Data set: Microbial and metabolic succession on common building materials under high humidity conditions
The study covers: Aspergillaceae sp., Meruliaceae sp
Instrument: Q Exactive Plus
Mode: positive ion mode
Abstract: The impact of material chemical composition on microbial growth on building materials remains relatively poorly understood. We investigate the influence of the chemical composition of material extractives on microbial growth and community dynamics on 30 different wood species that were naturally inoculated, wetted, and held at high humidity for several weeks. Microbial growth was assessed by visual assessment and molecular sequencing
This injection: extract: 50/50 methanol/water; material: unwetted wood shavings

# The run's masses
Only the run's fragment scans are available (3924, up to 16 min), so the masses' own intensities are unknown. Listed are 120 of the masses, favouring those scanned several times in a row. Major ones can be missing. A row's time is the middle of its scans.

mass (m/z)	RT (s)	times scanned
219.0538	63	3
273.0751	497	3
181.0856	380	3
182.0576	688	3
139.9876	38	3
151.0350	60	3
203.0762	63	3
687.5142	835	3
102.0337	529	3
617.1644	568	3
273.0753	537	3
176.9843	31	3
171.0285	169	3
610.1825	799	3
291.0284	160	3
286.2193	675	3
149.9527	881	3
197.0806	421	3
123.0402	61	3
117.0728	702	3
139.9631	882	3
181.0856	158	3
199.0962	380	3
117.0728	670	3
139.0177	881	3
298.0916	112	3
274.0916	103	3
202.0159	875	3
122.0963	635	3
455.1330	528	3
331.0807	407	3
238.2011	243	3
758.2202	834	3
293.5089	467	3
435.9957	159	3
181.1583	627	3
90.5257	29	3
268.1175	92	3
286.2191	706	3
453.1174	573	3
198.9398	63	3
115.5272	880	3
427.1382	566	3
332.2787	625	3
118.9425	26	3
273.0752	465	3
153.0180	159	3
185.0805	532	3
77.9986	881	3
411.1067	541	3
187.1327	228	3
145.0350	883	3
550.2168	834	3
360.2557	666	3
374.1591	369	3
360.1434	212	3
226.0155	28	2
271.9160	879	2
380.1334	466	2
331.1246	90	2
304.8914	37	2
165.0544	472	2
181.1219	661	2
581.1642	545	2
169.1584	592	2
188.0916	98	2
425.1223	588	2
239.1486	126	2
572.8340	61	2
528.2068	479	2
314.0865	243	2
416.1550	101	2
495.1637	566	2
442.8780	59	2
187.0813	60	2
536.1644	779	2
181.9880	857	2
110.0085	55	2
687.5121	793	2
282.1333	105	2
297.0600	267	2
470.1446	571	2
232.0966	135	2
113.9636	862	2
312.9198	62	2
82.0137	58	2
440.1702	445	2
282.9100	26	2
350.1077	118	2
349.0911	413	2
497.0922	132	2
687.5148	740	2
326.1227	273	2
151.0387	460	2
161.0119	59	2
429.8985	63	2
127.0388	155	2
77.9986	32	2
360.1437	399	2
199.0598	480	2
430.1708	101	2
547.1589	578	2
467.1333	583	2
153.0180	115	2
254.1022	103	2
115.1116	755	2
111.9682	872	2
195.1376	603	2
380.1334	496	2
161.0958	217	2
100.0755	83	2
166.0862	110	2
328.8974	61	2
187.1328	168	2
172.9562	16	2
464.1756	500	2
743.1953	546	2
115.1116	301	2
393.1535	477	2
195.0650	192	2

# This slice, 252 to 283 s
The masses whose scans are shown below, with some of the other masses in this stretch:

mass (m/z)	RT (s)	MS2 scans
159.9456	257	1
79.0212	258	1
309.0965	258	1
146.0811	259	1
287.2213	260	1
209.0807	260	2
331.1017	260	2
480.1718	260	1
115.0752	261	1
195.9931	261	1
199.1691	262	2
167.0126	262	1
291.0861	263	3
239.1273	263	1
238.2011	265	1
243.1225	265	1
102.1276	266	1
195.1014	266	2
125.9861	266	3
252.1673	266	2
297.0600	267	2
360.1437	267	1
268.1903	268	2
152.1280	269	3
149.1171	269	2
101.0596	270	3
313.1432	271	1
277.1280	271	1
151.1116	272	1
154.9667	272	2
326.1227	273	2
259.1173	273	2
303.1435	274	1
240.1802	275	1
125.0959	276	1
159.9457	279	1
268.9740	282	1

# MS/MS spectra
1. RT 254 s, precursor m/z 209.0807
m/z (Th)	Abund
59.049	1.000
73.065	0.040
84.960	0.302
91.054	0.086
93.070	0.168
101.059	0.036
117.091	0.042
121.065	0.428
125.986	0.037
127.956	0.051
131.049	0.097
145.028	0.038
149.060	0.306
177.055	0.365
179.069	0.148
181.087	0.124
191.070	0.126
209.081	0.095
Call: Composition C11H13O4+; not identified further.
Assigned peaks: 209.081: C11H13O4+ (precursor) | 191.070: C11H11O3+ loss of H2O | 179.069: C10H11O3+ loss of CH2O | 177.055: C10H9O3+ loss of CH4O | 149.060: C9H9O2+ loss of C2H4O2 | 131.049: C9H7O+ loss of C2H6O3 | 121.065: C8H9O+ loss of C3H4O3 | 93.070: C7H9+ loss of C4H4O4 | 91.054: C7H7+ loss of C4H6O4 | 73.065: C4H9O+ loss of C7H4O3 | 59.049: C3H7O+ loss of C8H6O3

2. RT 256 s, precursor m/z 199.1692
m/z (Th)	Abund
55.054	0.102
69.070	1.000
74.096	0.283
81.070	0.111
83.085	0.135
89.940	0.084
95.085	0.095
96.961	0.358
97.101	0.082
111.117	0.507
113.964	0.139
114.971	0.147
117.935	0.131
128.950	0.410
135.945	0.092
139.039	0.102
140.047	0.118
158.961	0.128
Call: Ion C12H23O2+, likely [M+H]+ of C12H22O2; structure open.
Assigned peaks: 111.117: C8H15+ loss of C4H8O2 | 97.101: C7H13+ loss of C5H10O2 | 95.085: C7H11+ loss of C5H12O2 | 83.085: C6H11+ loss of C6H12O2 | 81.070: C6H9+ loss of C6H14O2 | 69.070: C5H9+ loss of C7H14O2 | 55.054: C4H7+ loss of C8H16O2

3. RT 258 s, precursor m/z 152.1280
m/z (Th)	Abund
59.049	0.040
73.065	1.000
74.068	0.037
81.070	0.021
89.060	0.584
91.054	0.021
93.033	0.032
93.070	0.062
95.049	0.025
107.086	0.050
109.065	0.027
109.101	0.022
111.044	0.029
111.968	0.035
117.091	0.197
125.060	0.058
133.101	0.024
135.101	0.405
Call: [M+NH4]+ of C6H14O3; best candidate, uncertain: 2-(2-Ethoxyethoxy)ethanol, CCOCCOCCO. Class: Organooxygen compounds.
Chance of each structure for C6H14O3 [M+NH4]+: 2-(2-Ethoxyethoxy)ethanol, CCOCCOCCO, p=0.54 | other, p=0.46
Assigned peaks: 135.101: C6H15O3+ loss of NH3 | 117.091: C6H13O2+ loss of H2O + NH3 | 89.060: C4H9O2+ | 73.065: C4H9O+

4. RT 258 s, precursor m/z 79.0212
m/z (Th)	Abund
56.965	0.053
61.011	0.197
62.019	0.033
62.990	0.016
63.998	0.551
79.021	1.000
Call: Likely Dimethyl sulfoxide, C[S+](C)[O-] or a close isomer (C2H6OS, [M+H]+).
Chance of each structure for C2H6OS [M+H]+: Dimethyl sulfoxide, C[S+](C)[O-], p=0.39 | other, p=0.61
Assigned peaks: 79.021: C2H7OS+ (precursor) | 61.011: C2H5S+ loss of H2O

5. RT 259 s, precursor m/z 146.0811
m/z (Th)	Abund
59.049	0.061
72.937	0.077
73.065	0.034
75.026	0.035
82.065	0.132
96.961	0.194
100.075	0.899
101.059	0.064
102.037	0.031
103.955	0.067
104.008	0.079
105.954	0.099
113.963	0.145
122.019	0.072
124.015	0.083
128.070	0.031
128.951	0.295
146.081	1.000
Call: Ion C6H12NO3+, likely [M+H]+ of C6H11NO3; structure open. Class: Carboxylic acids and derivatives.
Assigned peaks: 146.081: C6H12NO3+ (precursor) | 101.059: C5H9O2+ loss of CH3NO | 100.075: C5H10NO+ loss of CH2O2 | 82.065: C5H8N+ loss of CH2O2 + H2O | 59.049: C3H7O+ loss of C3H5NO2

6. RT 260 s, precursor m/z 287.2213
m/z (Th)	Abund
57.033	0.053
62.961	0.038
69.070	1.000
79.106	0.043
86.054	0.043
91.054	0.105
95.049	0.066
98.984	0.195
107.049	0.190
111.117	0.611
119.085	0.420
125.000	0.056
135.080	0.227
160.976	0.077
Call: [M+H]+ of C16H30O4, probably 2,2,4-Trimethyl-1,3-pentadienol diisobutyrate, CC(C)C(=O)OCC(C)(C)C(OC(=O)C(C)C)C(C)C.
Chance of each structure for C16H30O4 [M+H]+: 2,2,4-Trimethyl-1,3-pentadienol diisobutyrate, CC(C)C(=O)OCC(C)(C)C(OC(=O)C(C)C)C(C)C, p=0.79 | other, p=0.21
Assigned peaks: 135.080: C9H11O+ | 119.085: C9H11+ | 111.117: C8H15+ loss of C8H16O4 | 107.049: C7H7O+ | 95.049: C6H7O+ | 91.054: C7H7+ | 69.070: C5H9+ | 57.033: C3H5O+

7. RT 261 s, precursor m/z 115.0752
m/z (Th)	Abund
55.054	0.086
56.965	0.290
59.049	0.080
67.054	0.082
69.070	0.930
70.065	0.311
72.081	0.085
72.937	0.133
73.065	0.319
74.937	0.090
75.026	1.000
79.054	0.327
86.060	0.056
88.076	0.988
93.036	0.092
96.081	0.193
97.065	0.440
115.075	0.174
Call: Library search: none. No formula scored well. Losses from the precursor: H2O to 97.065, 2 H2O to 79.054, C2H2O to 73.065, CH2O2 to 69.070. Low-mass fragments fit 97.065 C6H9O+, 86.060 C4H8NO+, 73.065 C4H9O+, 70.065 C4H8N+, 69.070 C5H9+, 67.054 C5H7+, 59.049 C3H7O+, 55.054 C4H7+.

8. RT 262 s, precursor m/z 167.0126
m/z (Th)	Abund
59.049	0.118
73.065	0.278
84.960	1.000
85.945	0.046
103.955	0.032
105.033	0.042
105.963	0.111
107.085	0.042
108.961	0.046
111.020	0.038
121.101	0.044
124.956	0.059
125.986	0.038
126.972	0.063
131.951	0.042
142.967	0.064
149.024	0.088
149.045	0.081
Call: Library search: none. No formula scored well. Low-mass fragments fit 59.049 C3H7O+.

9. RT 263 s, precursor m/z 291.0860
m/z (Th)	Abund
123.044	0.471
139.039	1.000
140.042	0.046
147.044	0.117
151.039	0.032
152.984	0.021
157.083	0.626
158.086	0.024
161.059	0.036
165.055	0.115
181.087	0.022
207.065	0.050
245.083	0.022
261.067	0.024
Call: [M+H]+ of C15H14O6, probably epicatechin, Oc1cc(O)c2c(c1)OC(c1ccc(O)c(O)c1)C(O)C2. Class: Flavonoids.
Chance of each structure for C15H14O6 [M+H]+: epicatechin, Oc1cc(O)c2c(c1)OC(c1ccc(O)c(O)c1)C(O)C2, p=0.80 | other, p=0.20
Assigned peaks: 207.065: C11H11O4+ loss of C4H4O2 | 165.055: C9H9O3+ loss of C6H6O3 | 147.044: C9H7O2+ loss of C6H8O4 | 139.039: C7H7O3+ loss of C8H8O3 | 123.044: C7H7O2+ loss of C8H8O4

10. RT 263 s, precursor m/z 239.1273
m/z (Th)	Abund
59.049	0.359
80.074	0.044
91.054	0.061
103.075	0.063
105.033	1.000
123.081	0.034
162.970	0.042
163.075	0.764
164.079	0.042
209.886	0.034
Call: Ion C13H19O4+, likely [M+H]+ of C13H18O4; structure open.
Chance of each structure for C13H18O4 [M+H]+: 2-[2-(2-methoxyethoxy)ethoxy]-1-phenylethanone, COCCOCCOCC(=O)c1ccccc1, p=0.14 | 1-(2-hydroxypropoxy)propan-2-yl benzoate, CC(O)COCC(C)OC(=O)c1ccccc1, p=0.09 | other, p=0.77
Assigned peaks: 163.075: C10H11O2+ loss of C3H8O2 | 105.033: C7H5O+ loss of C6H14O3 | 103.075: C5H11O2+ loss of C8H8O2 | 91.054: C7H7+ loss of C6H12O4 | 59.049: C3H7O+ loss of C10H12O3

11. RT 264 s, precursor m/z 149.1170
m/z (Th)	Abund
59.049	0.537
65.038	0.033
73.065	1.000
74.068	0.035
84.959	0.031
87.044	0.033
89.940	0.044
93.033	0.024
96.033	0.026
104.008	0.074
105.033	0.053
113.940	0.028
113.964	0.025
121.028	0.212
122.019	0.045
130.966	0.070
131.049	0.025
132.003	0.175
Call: Ion C7H17O3+, likely [M+H]+ of C7H16O3; structure open. Class: Organooxygen compounds.
Assigned peaks: 73.065: C4H9O+ loss of C3H8O2 | 59.049: C3H7O+ loss of C4H10O2

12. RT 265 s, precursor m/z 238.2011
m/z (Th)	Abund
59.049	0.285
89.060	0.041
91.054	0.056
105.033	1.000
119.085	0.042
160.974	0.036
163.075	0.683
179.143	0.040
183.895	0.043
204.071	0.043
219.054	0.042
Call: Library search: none. No formula scored well.

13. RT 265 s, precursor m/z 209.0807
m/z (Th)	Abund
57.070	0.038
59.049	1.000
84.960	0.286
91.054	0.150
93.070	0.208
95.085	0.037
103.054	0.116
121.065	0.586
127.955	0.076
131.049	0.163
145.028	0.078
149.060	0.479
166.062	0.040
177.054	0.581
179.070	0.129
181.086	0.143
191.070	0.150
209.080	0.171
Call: Composition C11H13O4+; not identified further.
Assigned peaks: 209.080: C11H13O4+ (precursor) | 191.070: C11H11O3+ loss of H2O | 181.086: C10H13O3+ loss of CO | 179.070: C10H11O3+ loss of CH2O | 177.054: C10H9O3+ loss of CH4O | 149.060: C9H9O2+ loss of C2H4O2 | 145.028: C9H5O2+ | 131.049: C9H7O+ loss of C2H6O3 | 121.065: C8H9O+ loss of C3H4O3 | 103.054: C8H7+ loss of C3H6O4 | 93.070: C7H9+ loss of C4H4O4 | 91.054: C7H7+ loss of C4H6O4 | 59.049: C3H7O+ loss of C8H6O3

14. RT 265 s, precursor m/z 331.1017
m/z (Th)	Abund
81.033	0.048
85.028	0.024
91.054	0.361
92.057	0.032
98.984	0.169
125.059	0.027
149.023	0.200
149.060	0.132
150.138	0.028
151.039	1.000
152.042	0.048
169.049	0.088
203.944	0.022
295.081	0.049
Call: Ion formula probably C14H19O9+.
Assigned peaks: 295.081: C14H15O7+ loss of 2 H2O | 169.049: C8H9O4+ loss of C6H10O5 | 151.039: C8H7O3+ loss of C6H12O6 | 149.060: C9H9O2+ loss of C5H10O7 | 149.023: C8H5O3+ loss of C6H14O6 | 91.054: C7H7+ | 81.033: C5H5O+

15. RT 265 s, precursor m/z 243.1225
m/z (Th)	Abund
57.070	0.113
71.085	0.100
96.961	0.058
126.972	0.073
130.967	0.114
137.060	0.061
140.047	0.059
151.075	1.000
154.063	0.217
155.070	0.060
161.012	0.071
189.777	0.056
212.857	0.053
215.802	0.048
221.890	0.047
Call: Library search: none. Formula candidates: C12H19O5+ 0.55. The first would be C12H18O5 as [M+H]+. Assuming C12H19O5+: fragments: 155.070 C8H11O3+, 151.075 C9H11O2+, 137.060 C8H9O2+, 71.085 C5H11+, 57.070 C4H9+.

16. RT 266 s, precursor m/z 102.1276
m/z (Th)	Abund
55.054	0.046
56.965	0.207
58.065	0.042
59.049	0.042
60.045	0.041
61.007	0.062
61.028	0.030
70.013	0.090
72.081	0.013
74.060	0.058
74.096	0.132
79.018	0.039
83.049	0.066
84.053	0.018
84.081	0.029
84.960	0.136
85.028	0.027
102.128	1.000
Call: Composition C6H16N+; not identified further.

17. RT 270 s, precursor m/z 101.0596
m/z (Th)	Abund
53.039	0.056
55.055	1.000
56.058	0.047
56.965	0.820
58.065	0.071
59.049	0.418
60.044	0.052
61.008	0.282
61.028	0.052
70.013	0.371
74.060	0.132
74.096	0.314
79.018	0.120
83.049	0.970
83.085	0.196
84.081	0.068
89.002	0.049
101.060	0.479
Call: Ion C5H9O2+, likely [M+H]+ of C5H8O2; structure open.
Chance of each structure for C5H8O2 [M+H]+: Acetylacetone, CC(=O)CC(C)=O, p=0.25 | 4-Oxopentanal, CC(=O)CCC=O, p=0.11 | Glutaraldehyde, O=CCCCC=O, p=0.07 | 5-valerolactone, O=C1CCCCO1, p=0.06 | other, p=0.51
Assigned peaks: 101.060: C5H9O2+ (precursor) | 83.049: C5H7O+ loss of H2O | 61.028: C2H5O2+ loss of C3H4 | 59.049: C3H7O+ loss of C2H2O | 55.055: C4H7+ loss of CH2O2 | 53.039: C4H5+ loss of CH4O2

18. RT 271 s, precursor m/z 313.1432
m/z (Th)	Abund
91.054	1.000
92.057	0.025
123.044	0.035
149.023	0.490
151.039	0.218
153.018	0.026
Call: [M+H]+ of C19H20O4: Benzyl butyl phthalate, CCCCOC(=O)c1ccccc1C(=O)OCc1ccccc1, or an isomer much like it. Class: Benzene and substituted derivatives.
Chance of each structure for C19H20O4 [M+H]+: Benzyl butyl phthalate, CCCCOC(=O)c1ccccc1C(=O)OCc1ccccc1, p=0.47 | other, p=0.53
Assigned peaks: 151.039: C8H7O3+ loss of C11H14O | 149.023: C8H5O3+ loss of C11H16O | 91.054: C7H7+

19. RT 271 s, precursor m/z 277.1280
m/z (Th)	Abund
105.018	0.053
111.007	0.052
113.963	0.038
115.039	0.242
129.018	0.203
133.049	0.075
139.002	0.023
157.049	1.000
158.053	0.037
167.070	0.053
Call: C12H20O7, seen as [M+H]+. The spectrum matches Triethyl citrate, CCOC(=O)CC(O)(CC(=O)OCC)C(=O)OCC (MSI level 2). No standard was run, so an isomer is possible. Compound class: Organic acids and derivatives / Carboxylic acids and derivatives.
Assigned peaks: 157.049: C7H9O4+ loss of C5H12O3 | 133.049: C5H9O4+ loss of C7H12O3 | 129.018: C5H5O4+ loss of C7H16O3 | 115.039: C5H7O3+ loss of C7H14O4 | 111.007: C5H3O3+ | 105.018: C3H5O4+ loss of C9H16O3

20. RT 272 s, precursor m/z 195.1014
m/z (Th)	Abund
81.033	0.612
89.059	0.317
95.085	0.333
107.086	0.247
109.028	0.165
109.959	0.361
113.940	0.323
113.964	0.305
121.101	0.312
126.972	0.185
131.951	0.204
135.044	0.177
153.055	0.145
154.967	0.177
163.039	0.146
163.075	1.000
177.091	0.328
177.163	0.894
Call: Ion C11H15O3+, likely [M+H]+ of C11H14O3; structure open.
Assigned peaks: 177.091: C11H13O2+ loss of H2O | 163.075: C10H11O2+ loss of CH4O | 153.055: C8H9O3+ loss of C3H6 | 135.044: C8H7O2+ loss of C3H8O | 121.101: C9H13+ loss of C2H2O3 | 109.028: C6H5O2+ loss of C5H10O | 107.086: C8H11+ loss of C3H4O3 | 95.085: C7H11+ loss of C4H4O3 | 81.033: C5H5O+ loss of C6H10O2

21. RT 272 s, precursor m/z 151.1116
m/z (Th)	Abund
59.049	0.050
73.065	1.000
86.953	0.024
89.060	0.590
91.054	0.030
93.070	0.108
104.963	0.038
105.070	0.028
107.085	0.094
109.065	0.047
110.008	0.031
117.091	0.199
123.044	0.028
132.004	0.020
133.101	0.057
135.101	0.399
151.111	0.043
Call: Composition C10H15O+; not identified further. Much of the strong signal is not assigned to this ion.

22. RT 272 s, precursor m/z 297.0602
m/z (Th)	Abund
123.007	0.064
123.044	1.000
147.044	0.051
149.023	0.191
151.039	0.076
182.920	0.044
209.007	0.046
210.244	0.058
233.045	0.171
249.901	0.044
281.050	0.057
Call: Composition C13H13O8+; not identified further.
Assigned peaks: 233.045: C12H9O5+ loss of CH2O2 + H2O | 151.039: C8H7O3+ loss of C5H6O5 | 149.023: C8H5O3+ loss of C5H8O5 | 147.044: C9H7O2+ loss of C4H6O6 | 123.044: C7H7O2+ loss of C6H6O6

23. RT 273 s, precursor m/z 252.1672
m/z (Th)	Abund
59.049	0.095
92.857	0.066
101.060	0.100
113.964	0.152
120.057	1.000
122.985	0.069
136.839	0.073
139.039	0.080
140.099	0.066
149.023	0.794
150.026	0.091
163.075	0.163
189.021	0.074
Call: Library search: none. No formula scored well. Low-mass fragments fit 101.060 C5H9O2+, 59.049 C3H7O+.

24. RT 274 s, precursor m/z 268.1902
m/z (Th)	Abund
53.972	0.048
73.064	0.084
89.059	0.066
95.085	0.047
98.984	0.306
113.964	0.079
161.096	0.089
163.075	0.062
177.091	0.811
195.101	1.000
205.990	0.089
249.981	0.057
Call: Composition C15H26NO3+; not identified further. Much of the strong signal is not assigned to this ion.

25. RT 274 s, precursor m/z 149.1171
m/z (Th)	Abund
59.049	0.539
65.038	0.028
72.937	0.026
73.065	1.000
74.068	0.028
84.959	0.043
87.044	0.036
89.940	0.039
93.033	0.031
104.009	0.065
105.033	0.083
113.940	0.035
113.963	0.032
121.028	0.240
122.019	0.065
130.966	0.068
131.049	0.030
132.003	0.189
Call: Ion C7H17O3+, likely [M+H]+ of C7H16O3; structure open. Class: Organooxygen compounds.
Assigned peaks: 73.065: C4H9O+ loss of C3H8O2 | 59.049: C3H7O+ loss of C4H10O2

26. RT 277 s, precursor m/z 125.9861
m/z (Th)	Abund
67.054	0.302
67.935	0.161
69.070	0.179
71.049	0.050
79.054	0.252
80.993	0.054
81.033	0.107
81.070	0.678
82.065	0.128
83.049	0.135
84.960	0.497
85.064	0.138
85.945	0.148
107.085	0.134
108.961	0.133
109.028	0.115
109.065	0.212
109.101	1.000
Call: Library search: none. No formula scored well.

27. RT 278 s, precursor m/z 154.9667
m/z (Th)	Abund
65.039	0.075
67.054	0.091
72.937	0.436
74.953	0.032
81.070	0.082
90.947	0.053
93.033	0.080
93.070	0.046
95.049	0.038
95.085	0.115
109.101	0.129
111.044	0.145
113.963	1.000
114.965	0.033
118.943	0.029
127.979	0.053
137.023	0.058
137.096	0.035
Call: Likely inorganic or metal-containing ion.

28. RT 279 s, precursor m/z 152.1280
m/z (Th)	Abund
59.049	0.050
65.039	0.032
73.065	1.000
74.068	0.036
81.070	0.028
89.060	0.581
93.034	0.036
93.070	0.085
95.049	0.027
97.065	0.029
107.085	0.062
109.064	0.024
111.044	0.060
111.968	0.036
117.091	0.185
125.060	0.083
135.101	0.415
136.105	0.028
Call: [M+NH4]+ of C6H14O3; best candidate, uncertain: 2-(2-Ethoxyethoxy)ethanol, CCOCCOCCO. Class: Organooxygen compounds.
Chance of each structure for C6H14O3 [M+NH4]+: 2-(2-Ethoxyethoxy)ethanol, CCOCCOCCO, p=0.54 | other, p=0.46
Assigned peaks: 135.101: C6H15O3+ loss of NH3 | 117.091: C6H13O2+ loss of H2O + NH3 | 89.060: C4H9O2+ | 73.065: C4H9O+ | 59.049: C3H7O+

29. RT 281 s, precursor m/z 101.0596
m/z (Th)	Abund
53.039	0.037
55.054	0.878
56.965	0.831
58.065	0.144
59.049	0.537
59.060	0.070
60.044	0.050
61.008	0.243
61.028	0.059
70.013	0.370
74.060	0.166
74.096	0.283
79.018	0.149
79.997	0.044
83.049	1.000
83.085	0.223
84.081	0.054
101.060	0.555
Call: Ion C5H9O2+, likely [M+H]+ of C5H8O2; structure open.
Chance of each structure for C5H8O2 [M+H]+: Acetylacetone, CC(=O)CC(C)=O, p=0.25 | 4-Oxopentanal, CC(=O)CCC=O, p=0.11 | Glutaraldehyde, O=CCCCC=O, p=0.07 | 5-valerolactone, O=C1CCCCO1, p=0.06 | other, p=0.51
Assigned peaks: 101.060: C5H9O2+ (precursor) | 83.049: C5H7O+ loss of H2O | 61.028: C2H5O2+ loss of C3H4 | 59.049: C3H7O+ loss of C2H2O | 55.054: C4H7+ loss of CH2O2

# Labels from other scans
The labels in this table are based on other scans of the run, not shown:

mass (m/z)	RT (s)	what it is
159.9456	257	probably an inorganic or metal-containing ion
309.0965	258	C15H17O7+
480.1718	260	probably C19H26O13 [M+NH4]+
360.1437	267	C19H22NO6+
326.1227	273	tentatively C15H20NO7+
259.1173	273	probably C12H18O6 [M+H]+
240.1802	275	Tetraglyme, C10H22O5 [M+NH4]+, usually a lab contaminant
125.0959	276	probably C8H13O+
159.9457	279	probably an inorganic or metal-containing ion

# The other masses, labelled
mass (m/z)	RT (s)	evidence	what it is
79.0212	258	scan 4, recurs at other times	likely Dimethyl sulfoxide or an isomer, C2H6OS [M+H]+, usually a lab contaminant (perhaps background, or a peak's tail)
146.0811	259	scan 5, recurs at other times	probably C6H11NO3 [M+H]+ (perhaps background, or a peak's tail)
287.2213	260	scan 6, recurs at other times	likely 2,2,4-Trimethyl-1,3-pentadienol diisobutyrate, C16H30O4 [M+H]+, usually a lab contaminant (perhaps background, or a peak's tail)
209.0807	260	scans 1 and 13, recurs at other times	C11H13O4+ (perhaps background, or a peak's tail)
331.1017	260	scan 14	tentatively C14H19O9+
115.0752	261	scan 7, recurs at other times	unknown (perhaps background, or a peak's tail)
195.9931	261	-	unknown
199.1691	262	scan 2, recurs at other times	probably C12H22O2 [M+H]+ (perhaps background, or a peak's tail)
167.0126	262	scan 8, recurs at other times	unknown (perhaps background, or a peak's tail)
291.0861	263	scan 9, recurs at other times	likely epicatechin, C15H14O6 [M+H]+ (perhaps background, or a peak's tail)
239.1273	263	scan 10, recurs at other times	probably C13H18O4 [M+H]+ (perhaps background, or a peak's tail)
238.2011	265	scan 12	unknown
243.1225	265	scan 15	unknown
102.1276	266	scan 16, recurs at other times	probably C6H16N+ (perhaps background, or a peak's tail)
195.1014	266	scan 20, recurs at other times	probably C11H14O3 [M+H]+ (perhaps background, or a peak's tail)
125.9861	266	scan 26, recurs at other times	unknown (perhaps background, or a peak's tail)
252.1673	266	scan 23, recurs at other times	unknown (perhaps background, or a peak's tail)
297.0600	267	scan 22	C13H13O8+
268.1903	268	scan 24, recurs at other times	probably C15H26NO3+ (the spectrum may be mixed) (perhaps background, or a peak's tail)
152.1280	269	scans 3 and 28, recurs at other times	tentatively 2-(2-Ethoxyethoxy)ethanol, C6H14O3 [M+NH4]+, usually a lab contaminant (perhaps background, or a peak's tail)
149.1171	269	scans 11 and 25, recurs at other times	probably C7H16O3 [M+H]+ (perhaps background, or a peak's tail)
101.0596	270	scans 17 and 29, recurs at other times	probably C5H8O2 [M+H]+ (perhaps background, or a peak's tail)
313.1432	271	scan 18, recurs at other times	Benzyl butyl phthalate or an isomer, C19H20O4 [M+H]+, usually a lab contaminant (perhaps background, or a peak's tail)
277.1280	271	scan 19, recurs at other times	putatively Triethyl citrate, C12H20O7 [M+H]+, usually a lab contaminant (perhaps background, or a peak's tail)
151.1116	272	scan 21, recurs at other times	probably C10H15O+ (the spectrum may be mixed) (perhaps background, or a peak's tail)
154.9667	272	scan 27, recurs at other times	probably an inorganic or metal-containing ion (perhaps background, or a peak's tail)
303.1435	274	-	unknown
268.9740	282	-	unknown